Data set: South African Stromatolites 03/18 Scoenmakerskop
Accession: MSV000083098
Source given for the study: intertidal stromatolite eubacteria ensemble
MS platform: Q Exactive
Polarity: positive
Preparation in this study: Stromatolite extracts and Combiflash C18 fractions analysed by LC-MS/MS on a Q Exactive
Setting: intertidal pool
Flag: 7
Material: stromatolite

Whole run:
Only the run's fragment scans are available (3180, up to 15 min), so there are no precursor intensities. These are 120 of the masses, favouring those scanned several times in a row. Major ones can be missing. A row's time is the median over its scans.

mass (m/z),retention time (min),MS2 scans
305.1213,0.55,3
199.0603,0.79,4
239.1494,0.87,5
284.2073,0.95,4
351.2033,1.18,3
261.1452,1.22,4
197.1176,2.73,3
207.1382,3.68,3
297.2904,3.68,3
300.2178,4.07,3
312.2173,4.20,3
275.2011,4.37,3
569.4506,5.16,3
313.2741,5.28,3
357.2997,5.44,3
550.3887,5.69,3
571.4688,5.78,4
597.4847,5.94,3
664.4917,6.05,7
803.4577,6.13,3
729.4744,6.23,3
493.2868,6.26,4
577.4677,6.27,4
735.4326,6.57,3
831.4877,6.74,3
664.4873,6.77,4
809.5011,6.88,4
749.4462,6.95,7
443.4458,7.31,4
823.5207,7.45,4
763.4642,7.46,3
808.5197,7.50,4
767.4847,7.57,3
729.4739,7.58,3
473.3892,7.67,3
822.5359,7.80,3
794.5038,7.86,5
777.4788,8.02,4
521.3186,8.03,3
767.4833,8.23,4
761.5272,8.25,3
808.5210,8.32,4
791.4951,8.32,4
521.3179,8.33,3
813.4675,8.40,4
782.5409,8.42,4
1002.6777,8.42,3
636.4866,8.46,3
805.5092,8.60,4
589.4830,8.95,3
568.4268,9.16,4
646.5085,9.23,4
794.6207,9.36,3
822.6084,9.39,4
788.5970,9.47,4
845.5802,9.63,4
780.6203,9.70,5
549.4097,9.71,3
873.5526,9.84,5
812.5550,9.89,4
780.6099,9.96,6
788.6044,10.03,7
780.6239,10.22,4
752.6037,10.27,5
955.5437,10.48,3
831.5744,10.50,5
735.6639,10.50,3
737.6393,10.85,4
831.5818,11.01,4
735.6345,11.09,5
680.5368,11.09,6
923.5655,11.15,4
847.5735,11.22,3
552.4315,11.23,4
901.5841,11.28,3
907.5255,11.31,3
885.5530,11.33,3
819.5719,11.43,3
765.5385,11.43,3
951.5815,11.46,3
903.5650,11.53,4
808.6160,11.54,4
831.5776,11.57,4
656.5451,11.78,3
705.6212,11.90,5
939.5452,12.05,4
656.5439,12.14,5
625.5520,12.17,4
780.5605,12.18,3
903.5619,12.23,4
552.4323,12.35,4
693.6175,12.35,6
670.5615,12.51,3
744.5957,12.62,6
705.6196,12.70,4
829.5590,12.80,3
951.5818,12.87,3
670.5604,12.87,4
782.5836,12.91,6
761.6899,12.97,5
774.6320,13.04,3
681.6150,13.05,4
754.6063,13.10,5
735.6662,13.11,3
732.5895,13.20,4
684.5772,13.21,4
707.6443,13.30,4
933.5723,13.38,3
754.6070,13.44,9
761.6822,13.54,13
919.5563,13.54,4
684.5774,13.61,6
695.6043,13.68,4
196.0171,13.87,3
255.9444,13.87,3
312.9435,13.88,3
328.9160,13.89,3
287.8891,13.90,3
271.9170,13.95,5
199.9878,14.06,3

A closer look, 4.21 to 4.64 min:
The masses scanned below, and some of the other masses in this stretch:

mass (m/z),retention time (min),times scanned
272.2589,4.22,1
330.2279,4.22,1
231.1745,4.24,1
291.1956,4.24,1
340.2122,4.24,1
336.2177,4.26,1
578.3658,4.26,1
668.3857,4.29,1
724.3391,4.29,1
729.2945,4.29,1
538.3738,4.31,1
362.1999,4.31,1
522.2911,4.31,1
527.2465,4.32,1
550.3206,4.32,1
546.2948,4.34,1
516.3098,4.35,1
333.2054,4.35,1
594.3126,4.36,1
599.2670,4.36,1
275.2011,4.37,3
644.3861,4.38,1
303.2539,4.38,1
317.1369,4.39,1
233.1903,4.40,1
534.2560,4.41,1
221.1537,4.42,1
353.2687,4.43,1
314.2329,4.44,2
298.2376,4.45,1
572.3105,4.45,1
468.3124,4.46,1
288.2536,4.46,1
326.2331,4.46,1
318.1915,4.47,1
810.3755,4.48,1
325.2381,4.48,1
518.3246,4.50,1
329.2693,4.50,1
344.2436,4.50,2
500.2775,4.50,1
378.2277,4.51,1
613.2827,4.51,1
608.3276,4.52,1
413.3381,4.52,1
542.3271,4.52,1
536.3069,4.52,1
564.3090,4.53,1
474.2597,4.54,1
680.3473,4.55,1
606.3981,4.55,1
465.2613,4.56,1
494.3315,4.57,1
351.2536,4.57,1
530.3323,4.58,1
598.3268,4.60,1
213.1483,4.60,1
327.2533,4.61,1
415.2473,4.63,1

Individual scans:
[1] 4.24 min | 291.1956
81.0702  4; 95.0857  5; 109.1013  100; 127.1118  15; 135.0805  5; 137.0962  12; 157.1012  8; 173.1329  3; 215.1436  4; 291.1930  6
Composition C18H27O3+; not identified further.
Assigned peaks: 291.1930 precursor | 157.1012 C12H13+ (C6H14O3 lost) | 137.0962 C9H13O+ (C9H14O2 lost) | 135.0805 C9H11O+ (C9H16O2 lost) | 127.1118 C8H15O+ (C10H12O2 lost) | 109.1013 C8H13+ (C10H14O3 lost) | 95.0857 C7H11+ (C11H16O3 lost) | 81.0702 C6H9+

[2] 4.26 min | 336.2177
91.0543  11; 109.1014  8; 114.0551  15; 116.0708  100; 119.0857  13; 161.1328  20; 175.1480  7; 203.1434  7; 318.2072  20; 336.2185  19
Likely formula C19H29NO4 ([M+H]+, ion C19H30NO4+).
Assigned peaks: 336.2185 precursor | 318.2072 C19H28NO3+ (H2O lost) | 203.1434 C14H19O+ (C5H11NO3 lost) | 175.1480 C13H19+ (C6H11NO4 lost) | 161.1328 C12H17+ (C7H13NO4 lost) | 119.0857 C9H11+ | 116.0708 C5H10NO2+ | 114.0551 C5H8NO2+ | 109.1014 C8H13+ | 91.0543 C7H7+

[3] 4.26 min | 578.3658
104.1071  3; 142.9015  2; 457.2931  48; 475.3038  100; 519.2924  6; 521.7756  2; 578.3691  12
Candidate ion formulas, none certain: C30H53NNaO8+, score 0.21.

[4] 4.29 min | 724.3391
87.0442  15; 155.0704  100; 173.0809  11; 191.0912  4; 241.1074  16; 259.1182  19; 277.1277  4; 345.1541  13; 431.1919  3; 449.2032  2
Likely formula C32H50O17 ([M+NH4]+, ion C32H54NO17+). Likely class: Carboxylic acids and derivatives.
Assigned peaks: 345.1541 C16H25O8+ | 277.1277 C12H21O7+ | 259.1182 C12H19O6+ | 241.1074 C12H17O5+ | 191.0912 C8H15O5+ | 173.0809 C8H13O4+ | 155.0704 C8H11O3+ | 87.0442 C4H7O2+
Possible structures for C32H50O17 [M+NH4]+ (probability): CC(O)CC(=O)OC(C)CC(=O)OC(C)CC(=O)OC(C)CC(=O)OC(C)CC(=O)OC(C)CC(=O)OC(C)CC(=O)OC(C)CC(=O)O (in silico), p=0.24 | something else, p=0.76

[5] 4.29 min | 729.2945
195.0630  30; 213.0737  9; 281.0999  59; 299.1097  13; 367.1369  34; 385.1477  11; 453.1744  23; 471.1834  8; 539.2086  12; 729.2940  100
Comes out with scan 4, and the two masses fit one molecule, C32H50O17, as [M+NH4]+ there and [M+Na]+ here. That would make the ion C32H50NaO17+.
Assigned peaks: 729.2940 precursor | 539.2086 C24H36NaO12+ (C8H14O5 lost) | 471.1834 C20H32NaO11+ | 385.1477 C16H26NaO9+ | 367.1369 C16H24NaO8+ | 299.1097 C12H20NaO7+ | 281.0999 C12H18NaO6+ | 213.0737 C8H14NaO5+ | 195.0630 C8H12NaO4+
Possible structures for C32H50O17 [M+Na]+ (probability): CC(O)CC(=O)OC(C)CC(=O)OC(C)CC(=O)OC(C)CC(=O)OC(C)CC(=O)OC(C)CC(=O)OC(C)CC(=O)OC(C)CC(=O)O (in silico), p=0.23 | something else, p=0.77

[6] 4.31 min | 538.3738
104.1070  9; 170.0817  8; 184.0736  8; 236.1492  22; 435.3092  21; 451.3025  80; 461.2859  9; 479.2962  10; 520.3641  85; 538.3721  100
Neutral losses: H2O to 520.3641. Small ions: 170.0817 C8H12NO3+, 104.1070 C5H14NO+. Candidate ion formulas, none certain: C28H53NNaO7+, score 0.25.

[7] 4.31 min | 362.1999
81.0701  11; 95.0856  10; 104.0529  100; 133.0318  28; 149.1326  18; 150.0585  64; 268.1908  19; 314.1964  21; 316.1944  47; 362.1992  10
Likely formula C17H31NO5S ([M+H]+, ion C17H32NO5S+).
Assigned peaks: 362.1992 precursor | 316.1944 C16H30NO3S+ (CH2O2 lost) | 314.1964 C16H28NO5+ (CH4S lost) | 268.1908 C15H26NO3+ (C2H6O2S lost) | 150.0585 C5H12NO2S+ | 149.1326 C11H17+ | 133.0318 C5H9O2S+ | 104.0529 C4H10NS+ | 95.0856 C7H11+ | 81.0701 C6H9+

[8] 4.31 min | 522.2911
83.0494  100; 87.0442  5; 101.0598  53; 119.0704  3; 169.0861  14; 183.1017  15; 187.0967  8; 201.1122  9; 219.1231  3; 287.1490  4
Likely formula C24H40O11 ([M+NH4]+, ion C24H44NO11+). Likely class: Carboxylic acids and derivatives.
Assigned peaks: 287.1490 C14H23O6+ | 201.1122 C10H17O4+ | 187.0967 C9H15O4+ | 183.1017 C10H15O3+ | 169.0861 C9H13O3+ | 101.0598 C5H9O2+ | 87.0442 C4H7O2+ | 83.0494 C5H7O+

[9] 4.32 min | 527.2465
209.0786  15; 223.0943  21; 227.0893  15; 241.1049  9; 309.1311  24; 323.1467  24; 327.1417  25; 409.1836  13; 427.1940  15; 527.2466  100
Elutes with scan 8, and together they fit one molecule, C24H40O11, as [M+NH4]+ there and [M+Na]+ here. That would make the ion C24H40NaO11+.
Assigned peaks: 527.2466 precursor | 427.1940 C19H32NaO9+ (C5H8O2 lost) | 409.1836 C19H30NaO8+ (C5H10O3 lost) | 327.1417 C14H24NaO7+ | 323.1467 C15H24NaO6+ | 309.1311 C14H22NaO6+ | 241.1049 C10H18NaO5+ | 227.0893 C9H16NaO5+ | 223.0943 C10H16NaO4+ | 209.0786 C9H14NaO4+

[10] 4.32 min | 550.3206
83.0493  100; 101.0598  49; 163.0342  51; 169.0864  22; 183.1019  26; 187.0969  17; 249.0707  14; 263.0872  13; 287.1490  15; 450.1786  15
Small ions: 101.0598 C5H9O2+, 83.0493 C5H7O+.

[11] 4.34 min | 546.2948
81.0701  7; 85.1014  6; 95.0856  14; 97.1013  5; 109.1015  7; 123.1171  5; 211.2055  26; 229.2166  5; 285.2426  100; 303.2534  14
A weak lead: SQMG 14:0, C23H44O11S, [M+NH4]+.
Assigned peaks: 303.2534 C17H35O4+ | 285.2426 C17H33O3+ | 229.2166 C14H29O2+ | 211.2055 C14H27O+ | 123.1171 C9H15+ | 109.1015 C8H13+ | 97.1013 C7H13+ | 95.0856 C7H11+ | 85.1014 C6H13+ | 81.0701 C6H9+

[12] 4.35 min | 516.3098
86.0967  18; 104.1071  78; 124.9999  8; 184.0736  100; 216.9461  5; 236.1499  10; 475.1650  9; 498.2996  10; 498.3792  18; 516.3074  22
Fragments are those of a lysophosphatidylcholine. Mass fits LPC 18:4, C26H46NO7P, as [M+H]+. Double-bond position and branching are not determined.
Assigned peaks: 516.3074 precursor | 498.2996 C26H45NO6P+ (H2O lost) | 184.0736 C5H15NO4P+ | 124.9999 C2H6O4P+ | 104.1071 C5H14NO+ | 86.0967 C5H12N+

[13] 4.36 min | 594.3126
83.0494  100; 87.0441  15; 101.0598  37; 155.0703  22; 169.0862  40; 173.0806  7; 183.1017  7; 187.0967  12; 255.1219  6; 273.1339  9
Likely formula C27H44O13 ([M+NH4]+, ion C27H48NO13+).
Assigned peaks: 273.1339 C13H21O6+ | 255.1219 C13H19O5+ | 187.0967 C9H15O4+ | 183.1017 C10H15O3+ | 173.0806 C8H13O4+ | 169.0862 C9H13O3+ | 155.0703 C8H11O3+ | 101.0598 C5H9O2+ | 87.0441 C4H7O2+ | 83.0494 C5H7O+

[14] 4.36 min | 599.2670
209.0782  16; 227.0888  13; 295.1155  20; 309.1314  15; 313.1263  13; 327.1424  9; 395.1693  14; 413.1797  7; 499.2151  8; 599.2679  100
Appears at about the same time as scan 13, and the two masses fit one molecule, C27H44O13, as [M+NH4]+ there and [M+Na]+ here. That would make the ion C27H44NaO13+.
Assigned peaks: 599.2679 precursor | 499.2151 C22H36NaO11+ (C5H8O2 lost) | 327.1424 C14H24NaO7+ | 313.1263 C13H22NaO7+ | 309.1314 C14H22NaO6+ | 295.1155 C13H20NaO6+ | 227.0888 C9H16NaO5+ | 209.0782 C9H14NaO4+

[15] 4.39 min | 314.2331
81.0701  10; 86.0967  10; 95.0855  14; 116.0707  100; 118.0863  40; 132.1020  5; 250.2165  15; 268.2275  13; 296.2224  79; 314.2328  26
Composition C17H32NO4+; not identified further. Likely class: Carboxylic acids and derivatives.
Assigned peaks: 314.2328 precursor | 296.2224 C17H30NO3+ (H2O lost) | 268.2275 C16H30NO2+ (CH2O2 lost) | 250.2165 C16H28NO+ (CH2O2 + H2O lost) | 132.1020 C6H14NO2+ (C11H18O2 lost) | 118.0863 C5H12NO2+ (C12H20O2 lost) | 116.0707 C5H10NO2+ (C12H22O2 lost) | 95.0855 C7H11+ | 86.0967 C5H12N+ | 81.0701 C6H9+

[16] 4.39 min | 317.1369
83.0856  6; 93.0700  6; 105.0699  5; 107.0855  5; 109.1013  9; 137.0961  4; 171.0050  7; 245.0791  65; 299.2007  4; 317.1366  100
Likely formula C16H22O5 ([M+Na]+, ion C16H22NaO5+). Likely class: Benzene and substituted derivatives.
Assigned peaks: 317.1366 precursor | 245.0791 C12H14NaO4+ (C4H8O lost) | 137.0961 C9H13O+ (C7H9NaO4 lost) | 109.1013 C8H13+ | 107.0855 C8H11+ | 105.0699 C8H9+ | 93.0700 C7H9+ | 83.0856 C6H11+

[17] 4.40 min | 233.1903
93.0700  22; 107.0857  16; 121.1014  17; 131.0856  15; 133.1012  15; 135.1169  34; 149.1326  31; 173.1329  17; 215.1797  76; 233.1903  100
Composition C16H25O+; not identified further.
Assigned peaks: 233.1903 precursor | 215.1797 C16H23+ (H2O lost) | 173.1329 C13H17+ (C3H8O lost) | 149.1326 C11H17+ (C5H8O lost) | 135.1169 C10H15+ (C6H10O lost) | 133.1012 C10H13+ (C6H12O lost) | 131.0856 C10H11+ (C6H14O lost) | 121.1014 C9H13+ (C7H12O lost) | 107.0857 C8H11+ (C8H14O lost) | 93.0700 C7H9+ (C9H16O lost)

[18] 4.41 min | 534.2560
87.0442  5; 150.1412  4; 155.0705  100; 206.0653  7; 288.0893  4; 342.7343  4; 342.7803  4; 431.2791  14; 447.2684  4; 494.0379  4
Likely formula C24H36O12 ([M+NH4]+, ion C24H40NO12+). This scan alone may not settle the call.
Assigned peaks: 206.0653 C7H12NO6+ | 155.0705 C8H11O3+ | 87.0442 C4H7O2+
Possible structures for C24H36O12 [M+NH4]+ (probability): CC1CC(=O)OC(C)CC(=O)OC(C)CC(=O)OC(C)CC(=O)OC(C)CC(=O)OC(C)CC(=O)O1, p=0.48 | CCC1OC(=O)C(CC)OC(=O)C(CC)OC(=O)C(CC)OC(=O)C(CC)OC(=O)C(CC)OC1=O, p=0.07 | something else, p=0.45

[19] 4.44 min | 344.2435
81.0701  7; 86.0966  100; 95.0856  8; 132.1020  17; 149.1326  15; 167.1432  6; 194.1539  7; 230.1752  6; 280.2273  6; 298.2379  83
Likely formula C18H33NO5 ([M+H]+, ion C18H34NO5+). Likely class: Carboxylic acids and derivatives.
Assigned peaks: 298.2379 C17H32NO3+ (CH2O2 lost) | 280.2273 C17H30NO2+ (CH2O2 + H2O lost) | 230.1752 C12H24NO3+ (C6H10O2 lost) | 194.1539 C12H20NO+ (C6H14O4 lost) | 167.1432 C11H19O+ (C7H15NO4 lost) | 149.1326 C11H17+ (C7H17NO5 lost) | 132.1020 C6H14NO2+ | 95.0856 C7H11+ | 86.0966 C5H12N+ | 81.0701 C6H9+

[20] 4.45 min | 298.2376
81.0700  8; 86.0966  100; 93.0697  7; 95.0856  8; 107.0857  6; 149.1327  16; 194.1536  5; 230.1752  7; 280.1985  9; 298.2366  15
Composition C17H32NO3+; not identified further.
Assigned peaks: 298.2366 precursor | 230.1752 C12H24NO3+ (C5H8 lost) | 194.1536 C12H20NO+ (C5H12O2 lost) | 149.1327 C11H17+ (C6H15NO3 lost) | 107.0857 C8H11+ (C9H21NO3 lost) | 95.0856 C7H11+ | 93.0697 C7H9+ | 86.0966 C5H12N+ | 81.0700 C6H9+

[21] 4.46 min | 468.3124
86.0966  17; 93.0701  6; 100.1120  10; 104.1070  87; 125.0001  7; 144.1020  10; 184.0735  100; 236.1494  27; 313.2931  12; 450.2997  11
Composition C22H47NO7P+; not identified further. Likely class: Glycerophospholipids.
Assigned peaks: 450.2997 C22H45NO6P+ (H2O lost) | 184.0735 C5H15NO4P+ | 144.1020 C7H14NO2+ | 125.0001 C2H6O4P+ | 104.1070 C5H14NO+ | 100.1120 C6H14N+ | 93.0701 C7H9+ | 86.0966 C5H12N+

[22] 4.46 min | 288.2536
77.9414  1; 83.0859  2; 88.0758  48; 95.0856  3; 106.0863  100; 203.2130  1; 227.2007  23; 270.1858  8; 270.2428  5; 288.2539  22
Lauryl diethanolamide, CCCCCCCCCCCC(=O)N(CCO)CCO or a close isomer (C16H33NO3, [M+H]+). Likely class: Fatty Acyls.
Assigned peaks: 288.2539 precursor | 270.2428 C16H32NO2+ (H2O lost) | 227.2007 C14H27O2+ (C2H7NO lost) | 106.0863 C4H12NO2+ (C12H22O lost) | 88.0758 C4H10NO+
Possible structures for C16H33NO3 [M+H]+ (probability): Lauryl diethanolamide, CCCCCCCCCCCC(=O)N(CCO)CCO, p=0.16 | something else, p=0.84

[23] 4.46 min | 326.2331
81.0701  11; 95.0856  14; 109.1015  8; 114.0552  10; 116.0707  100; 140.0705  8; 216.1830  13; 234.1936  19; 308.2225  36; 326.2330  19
Likely formula C18H31NO4 ([M+H]+, ion C18H32NO4+). Likely class: Carboxylic acids and derivatives.
Assigned peaks: 326.2330 precursor | 308.2225 C18H30NO3+ (H2O lost) | 140.0705 C7H10NO2+ (C11H22O2 lost) | 116.0707 C5H10NO2+ | 114.0552 C5H8NO2+ | 109.1015 C8H13+ | 95.0856 C7H11+ | 81.0701 C6H9+

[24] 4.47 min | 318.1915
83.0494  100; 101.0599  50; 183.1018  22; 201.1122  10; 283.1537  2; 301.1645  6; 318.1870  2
Composition C15H28NO6+; not identified further.
Assigned peaks: 301.1645 C15H25O6+ (NH3 lost) | 201.1122 C10H17O4+ (C5H11NO2 lost) | 183.1018 C10H15O3+ (C5H13NO3 lost) | 101.0599 C5H9O2+ | 83.0494 C5H7O+

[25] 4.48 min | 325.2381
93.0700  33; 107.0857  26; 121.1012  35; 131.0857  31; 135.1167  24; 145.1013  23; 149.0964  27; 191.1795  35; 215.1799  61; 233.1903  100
Likely the lipid MG 16:3 (C19H32O4, [M+H]+).
Assigned peaks: 233.1903 C16H25O+ (C3H8O3 lost) | 215.1799 C16H23+ | 191.1795 C14H23+ (C5H10O4 lost) | 149.0964 C10H13O+ (C9H20O3 lost) | 145.1013 C11H13+ | 135.1167 C10H15+ (C9H18O4 lost) | 131.0857 C10H11+ | 121.1012 C9H13+ | 107.0857 C8H11+ | 93.0700 C7H9+

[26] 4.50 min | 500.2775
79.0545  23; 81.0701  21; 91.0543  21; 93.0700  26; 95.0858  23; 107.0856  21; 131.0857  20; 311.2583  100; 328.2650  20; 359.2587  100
Lipid: LPE 20:5 (C25H42NO7P, [M+H]+).
Assigned peaks: 359.2587 C23H35O3+ (C2H8NO4P lost) | 328.2650 C22H34NO+ (C3H9O6P lost) | 311.2583 C19H35O3+ (C6H8NO4P lost) | 131.0857 C10H11+ | 107.0856 C8H11+ | 95.0858 C7H11+ | 93.0700 C7H9+ | 91.0543 C7H7+ | 81.0701 C6H9+ | 79.0545 C6H7+

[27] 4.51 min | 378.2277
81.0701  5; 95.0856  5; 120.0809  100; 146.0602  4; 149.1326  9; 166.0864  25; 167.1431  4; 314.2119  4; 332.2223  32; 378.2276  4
Likely formula C21H31NO5 ([M+H]+, ion C21H32NO5+). Likely class: Carboxylic acids and derivatives.
Assigned peaks: 378.2276 precursor | 332.2223 C20H30NO3+ (CH2O2 lost) | 166.0864 C9H12NO2+ | 149.1326 C11H17+ | 120.0809 C8H10N+ | 95.0856 C7H11+ | 81.0701 C6H9+

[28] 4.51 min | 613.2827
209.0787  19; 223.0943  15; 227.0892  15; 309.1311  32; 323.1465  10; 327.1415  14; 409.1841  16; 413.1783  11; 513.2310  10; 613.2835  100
Likely formula C28H46O13 ([M+Na]+, ion C28H46NaO13+).
Assigned peaks: 613.2835 precursor | 413.1783 C18H30NaO9+ | 327.1415 C14H24NaO7+ | 323.1465 C15H24NaO6+ | 309.1311 C14H22NaO6+ | 227.0892 C9H16NaO5+ | 223.0943 C10H16NaO4+ | 209.0787 C9H14NaO4+

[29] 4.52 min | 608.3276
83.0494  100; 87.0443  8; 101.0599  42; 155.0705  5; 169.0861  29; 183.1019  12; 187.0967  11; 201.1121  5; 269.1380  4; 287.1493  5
Comes out with scan 28, and the two masses fit one molecule, C28H46O13, as [M+Na]+ there and [M+NH4]+ here. That would make the ion C28H50NO13+.
Assigned peaks: 287.1493 C14H23O6+ | 269.1380 C14H21O5+ | 201.1121 C10H17O4+ | 187.0967 C9H15O4+ | 183.1019 C10H15O3+ | 169.0861 C9H13O3+ | 155.0705 C8H11O3+ | 101.0599 C5H9O2+ | 87.0443 C4H7O2+ | 83.0494 C5H7O+

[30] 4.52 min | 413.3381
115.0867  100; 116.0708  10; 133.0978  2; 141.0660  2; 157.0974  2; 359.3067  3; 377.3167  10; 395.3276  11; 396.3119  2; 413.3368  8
Likely formula C23H44N2O4 ([M+H]+, ion C23H45N2O4+). Likely class: Carboxylic acids and derivatives.
Assigned peaks: 413.3368 precursor | 395.3276 C23H43N2O3+ (H2O lost) | 377.3167 C23H41N2O2+ (2 H2O lost) | 116.0708 C5H10NO2+ | 115.0867 C5H11N2O+

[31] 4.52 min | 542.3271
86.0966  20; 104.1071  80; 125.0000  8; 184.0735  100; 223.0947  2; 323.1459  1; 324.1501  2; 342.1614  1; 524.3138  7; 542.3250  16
Level 3: LPC 20:5 | C28H48NO7P | [M+H]+. The chain is known only by its carbons and double bonds.
Assigned peaks: 542.3250 precursor | 524.3138 C28H47NO6P+ (H2O lost) | 184.0735 C5H15NO4P+ | 125.0000 C2H6O4P+ | 104.1071 C5H14NO+ | 86.0966 C5H12N+

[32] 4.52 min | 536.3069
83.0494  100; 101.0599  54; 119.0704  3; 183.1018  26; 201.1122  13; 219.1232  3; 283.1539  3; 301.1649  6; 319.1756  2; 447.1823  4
Likely formula C25H42O11 ([M+NH4]+, ion C25H46NO11+).
Assigned peaks: 301.1649 C15H25O6+ | 201.1122 C10H17O4+ | 183.1018 C10H15O3+ | 101.0599 C5H9O2+ | 83.0494 C5H7O+

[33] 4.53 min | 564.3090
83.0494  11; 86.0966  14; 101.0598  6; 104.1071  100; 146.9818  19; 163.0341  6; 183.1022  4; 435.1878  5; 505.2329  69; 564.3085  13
Appears at about the same time as scan 31, and the two masses fit one molecule, C28H48NO7P, as [M+H]+ there and [M+Na]+ here. Likely the lipid LPC 20:5 (C28H48NO7P, [M+Na]+).
Assigned peaks: 564.3085 precursor | 505.2329 C25H39NaO7P+ (C3H9N lost) | 183.1022 C10H15O3+ | 146.9818 C2H5NaO4P+ | 104.1071 C5H14NO+ | 101.0598 C5H9O2+ | 86.0966 C5H12N+ | 83.0494 C5H7O+

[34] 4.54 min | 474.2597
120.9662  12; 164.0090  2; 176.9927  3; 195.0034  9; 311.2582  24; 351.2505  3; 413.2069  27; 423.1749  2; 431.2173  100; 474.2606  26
Likely formula C21H42NO7P ([M+Na]+, ion C21H42NNaO7P+). Likely class: Glycerophospholipids.
Assigned peaks: 474.2606 precursor | 431.2173 C19H37NaO7P+ (C2H5N lost) | 413.2069 C19H35NaO6P+ (C2H7NO lost) | 311.2582 C19H35O3+ (C2H7NNaO4P lost) | 195.0034 C3H9NaO6P+

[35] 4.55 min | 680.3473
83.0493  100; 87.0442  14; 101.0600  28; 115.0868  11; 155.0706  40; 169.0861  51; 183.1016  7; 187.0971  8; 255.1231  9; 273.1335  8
Likely formula C31H50O15 ([M+NH4]+, ion C31H54NO15+).
Assigned peaks: 273.1335 C13H21O6+ | 255.1231 C13H19O5+ | 187.0971 C9H15O4+ | 183.1016 C10H15O3+ | 169.0861 C9H13O3+ | 155.0706 C8H11O3+ | 101.0600 C5H9O2+ | 87.0442 C4H7O2+ | 83.0493 C5H7O+

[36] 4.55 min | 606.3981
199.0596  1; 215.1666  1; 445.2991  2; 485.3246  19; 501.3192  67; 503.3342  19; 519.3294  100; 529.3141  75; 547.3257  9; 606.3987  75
Candidate ion formulas, none certain: C32H57NNaO8+, score 0.26.

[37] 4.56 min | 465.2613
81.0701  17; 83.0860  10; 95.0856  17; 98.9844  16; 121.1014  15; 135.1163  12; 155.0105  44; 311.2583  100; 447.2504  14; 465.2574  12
Tentative composition C22H42O8P+.
Assigned peaks: 465.2574 precursor | 447.2504 C22H40O7P+ (H2O lost) | 311.2583 C19H35O3+ (C3H7O5P lost) | 155.0105 C3H8O5P+ | 135.1163 C10H15+ | 121.1014 C9H13+ | 98.9844 H4O4P+ | 95.0856 C7H11+ | 83.0860 C6H11+ | 81.0701 C6H9+

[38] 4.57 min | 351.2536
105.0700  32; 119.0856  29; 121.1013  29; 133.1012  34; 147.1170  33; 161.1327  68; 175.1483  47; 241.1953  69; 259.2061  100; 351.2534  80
Composition C21H35O4+; not identified further.
Assigned peaks: 351.2534 precursor | 259.2061 C18H27O+ (C3H8O3 lost) | 241.1953 C18H25+ | 175.1483 C13H19+ (C8H16O4 lost) | 161.1327 C12H17+ (C9H18O4 lost) | 147.1170 C11H15+ | 133.1012 C10H13+ | 121.1013 C9H13+ | 119.0856 C9H11+ | 105.0700 C8H9+

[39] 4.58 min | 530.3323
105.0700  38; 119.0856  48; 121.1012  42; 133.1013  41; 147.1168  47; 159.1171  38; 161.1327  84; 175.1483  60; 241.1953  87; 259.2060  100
Likely formula C27H44O9 ([M+NH4]+, ion C27H48NO9+).
Assigned peaks: 259.2060 C18H27O+ | 241.1953 C18H25+ | 175.1483 C13H19+ | 161.1327 C12H17+ | 159.1171 C12H15+ | 147.1168 C11H15+ | 133.1013 C10H13+ | 121.1012 C9H13+ | 119.0856 C9H11+ | 105.0700 C8H9+

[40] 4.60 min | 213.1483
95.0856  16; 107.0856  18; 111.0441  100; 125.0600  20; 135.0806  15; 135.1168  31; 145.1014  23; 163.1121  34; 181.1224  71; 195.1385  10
Composition C12H21O3+; not identified further.
Assigned peaks: 195.1385 C12H19O2+ (H2O lost) | 181.1224 C11H17O2+ (CH4O lost) | 163.1121 C11H15O+ | 145.1014 C11H13+ | 135.1168 C10H15+ (C2H6O3 lost) | 135.0806 C9H11O+ | 125.0600 C7H9O2+ (C5H12O lost) | 111.0441 C6H7O2+ (C6H14O lost) | 107.0856 C8H11+ (C4H10O3 lost) | 95.0856 C7H11+ (C5H10O3 lost)

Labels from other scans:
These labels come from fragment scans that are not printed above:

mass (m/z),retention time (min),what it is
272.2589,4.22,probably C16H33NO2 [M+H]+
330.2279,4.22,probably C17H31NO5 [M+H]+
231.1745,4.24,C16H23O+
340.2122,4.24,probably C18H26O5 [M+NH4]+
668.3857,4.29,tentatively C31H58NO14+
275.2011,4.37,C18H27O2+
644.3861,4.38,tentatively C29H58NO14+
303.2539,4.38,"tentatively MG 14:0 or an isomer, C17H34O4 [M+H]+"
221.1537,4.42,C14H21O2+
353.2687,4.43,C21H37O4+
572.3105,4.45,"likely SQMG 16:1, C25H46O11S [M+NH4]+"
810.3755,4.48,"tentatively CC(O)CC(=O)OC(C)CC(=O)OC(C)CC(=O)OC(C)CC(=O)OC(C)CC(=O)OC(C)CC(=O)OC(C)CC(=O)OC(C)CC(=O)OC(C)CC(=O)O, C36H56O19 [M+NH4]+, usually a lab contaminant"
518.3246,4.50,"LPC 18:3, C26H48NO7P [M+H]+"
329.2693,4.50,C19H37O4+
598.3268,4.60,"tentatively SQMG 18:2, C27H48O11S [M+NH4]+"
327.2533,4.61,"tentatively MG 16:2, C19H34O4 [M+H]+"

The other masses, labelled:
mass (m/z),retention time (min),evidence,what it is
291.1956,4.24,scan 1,C18H27O3+
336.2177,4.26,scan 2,probably C19H29NO4 [M+H]+
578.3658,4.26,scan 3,unlabelled
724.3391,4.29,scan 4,probably C32H50O17 [M+NH4]+
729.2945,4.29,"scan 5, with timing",probably [M+Na]+ of the molecule that gives 724.3391 (C32H50O17)
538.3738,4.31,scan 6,unlabelled
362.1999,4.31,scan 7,probably C17H31NO5S [M+H]+
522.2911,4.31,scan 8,probably C24H40O11 [M+NH4]+
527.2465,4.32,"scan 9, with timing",probably [M+Na]+ of the molecule that gives 522.2911 (C24H40O11)
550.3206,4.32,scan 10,unlabelled
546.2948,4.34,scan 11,"tentatively SQMG 14:0, C23H44O11S [M+NH4]+"
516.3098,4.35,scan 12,"LPC 18:4, C26H46NO7P [M+H]+"
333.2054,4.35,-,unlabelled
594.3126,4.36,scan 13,probably C27H44O13 [M+NH4]+
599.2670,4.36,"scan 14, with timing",probably [M+Na]+ of the molecule that gives 594.3126 (C27H44O13)
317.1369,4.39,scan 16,probably C16H22O5 [M+Na]+
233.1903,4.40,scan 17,C16H25O+
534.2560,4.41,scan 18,probably C24H36O12 [M+NH4]+
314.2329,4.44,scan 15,C17H32NO4+
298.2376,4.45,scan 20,C17H32NO3+
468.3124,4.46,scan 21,C22H47NO7P+
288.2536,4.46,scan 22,"Lauryl diethanolamide or an isomer, C16H33NO3 [M+H]+, usually a lab contaminant"
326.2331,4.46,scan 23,probably C18H31NO4 [M+H]+
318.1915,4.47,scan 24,C15H28NO6+
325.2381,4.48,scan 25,"likely MG 16:3, C19H32O4 [M+H]+"
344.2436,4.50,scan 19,probably C18H33NO5 [M+H]+
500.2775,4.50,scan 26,"LPE 20:5, C25H42NO7P [M+H]+"
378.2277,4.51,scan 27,probably C21H31NO5 [M+H]+
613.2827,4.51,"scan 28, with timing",probably [M+Na]+ of the molecule that gives 608.3276 (C28H46O13)
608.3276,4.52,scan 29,probably C28H46O13 [M+NH4]+
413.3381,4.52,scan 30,probably C23H44N2O4 [M+H]+
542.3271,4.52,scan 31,"LPC 20:5, C28H48NO7P [M+H]+"
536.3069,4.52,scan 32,probably C25H42O11 [M+NH4]+
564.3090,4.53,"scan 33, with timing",probably [M+Na]+ of the molecule that gives 542.3271 (LPC 20:5)
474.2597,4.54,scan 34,probably C21H42NO7P [M+Na]+
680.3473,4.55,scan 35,probably C31H50O15 [M+NH4]+
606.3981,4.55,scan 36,unlabelled
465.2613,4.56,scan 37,tentatively C22H42O8P+
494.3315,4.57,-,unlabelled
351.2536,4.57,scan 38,C21H35O4+
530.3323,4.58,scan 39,probably C27H44O9 [M+NH4]+
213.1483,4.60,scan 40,C12H21O3+
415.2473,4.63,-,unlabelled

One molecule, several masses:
- At 4.29 min, 2 masses probably come from one molecule, C32H50O17: 724.3391 [M+NH4]+ and 729.2945 [M+Na]+.
- At 4.31 min, 2 masses probably come from one molecule, C24H40O11: 522.2911 [M+NH4]+ and 527.2465 [M+Na]+.
- At 4.36 min, 2 masses probably come from one molecule, C27H44O13: 594.3126 [M+NH4]+ and 599.2670 [M+Na]+.
- At 4.52 min, 2 masses probably come from one molecule, C28H46O13: 608.3276 [M+NH4]+ and 613.2827 [M+Na]+.
- At 4.52 min, 2 masses probably come from one molecule, LPC 20:5 (C28H48NO7P): 542.3271 [M+H]+ and 564.3090 [M+Na]+.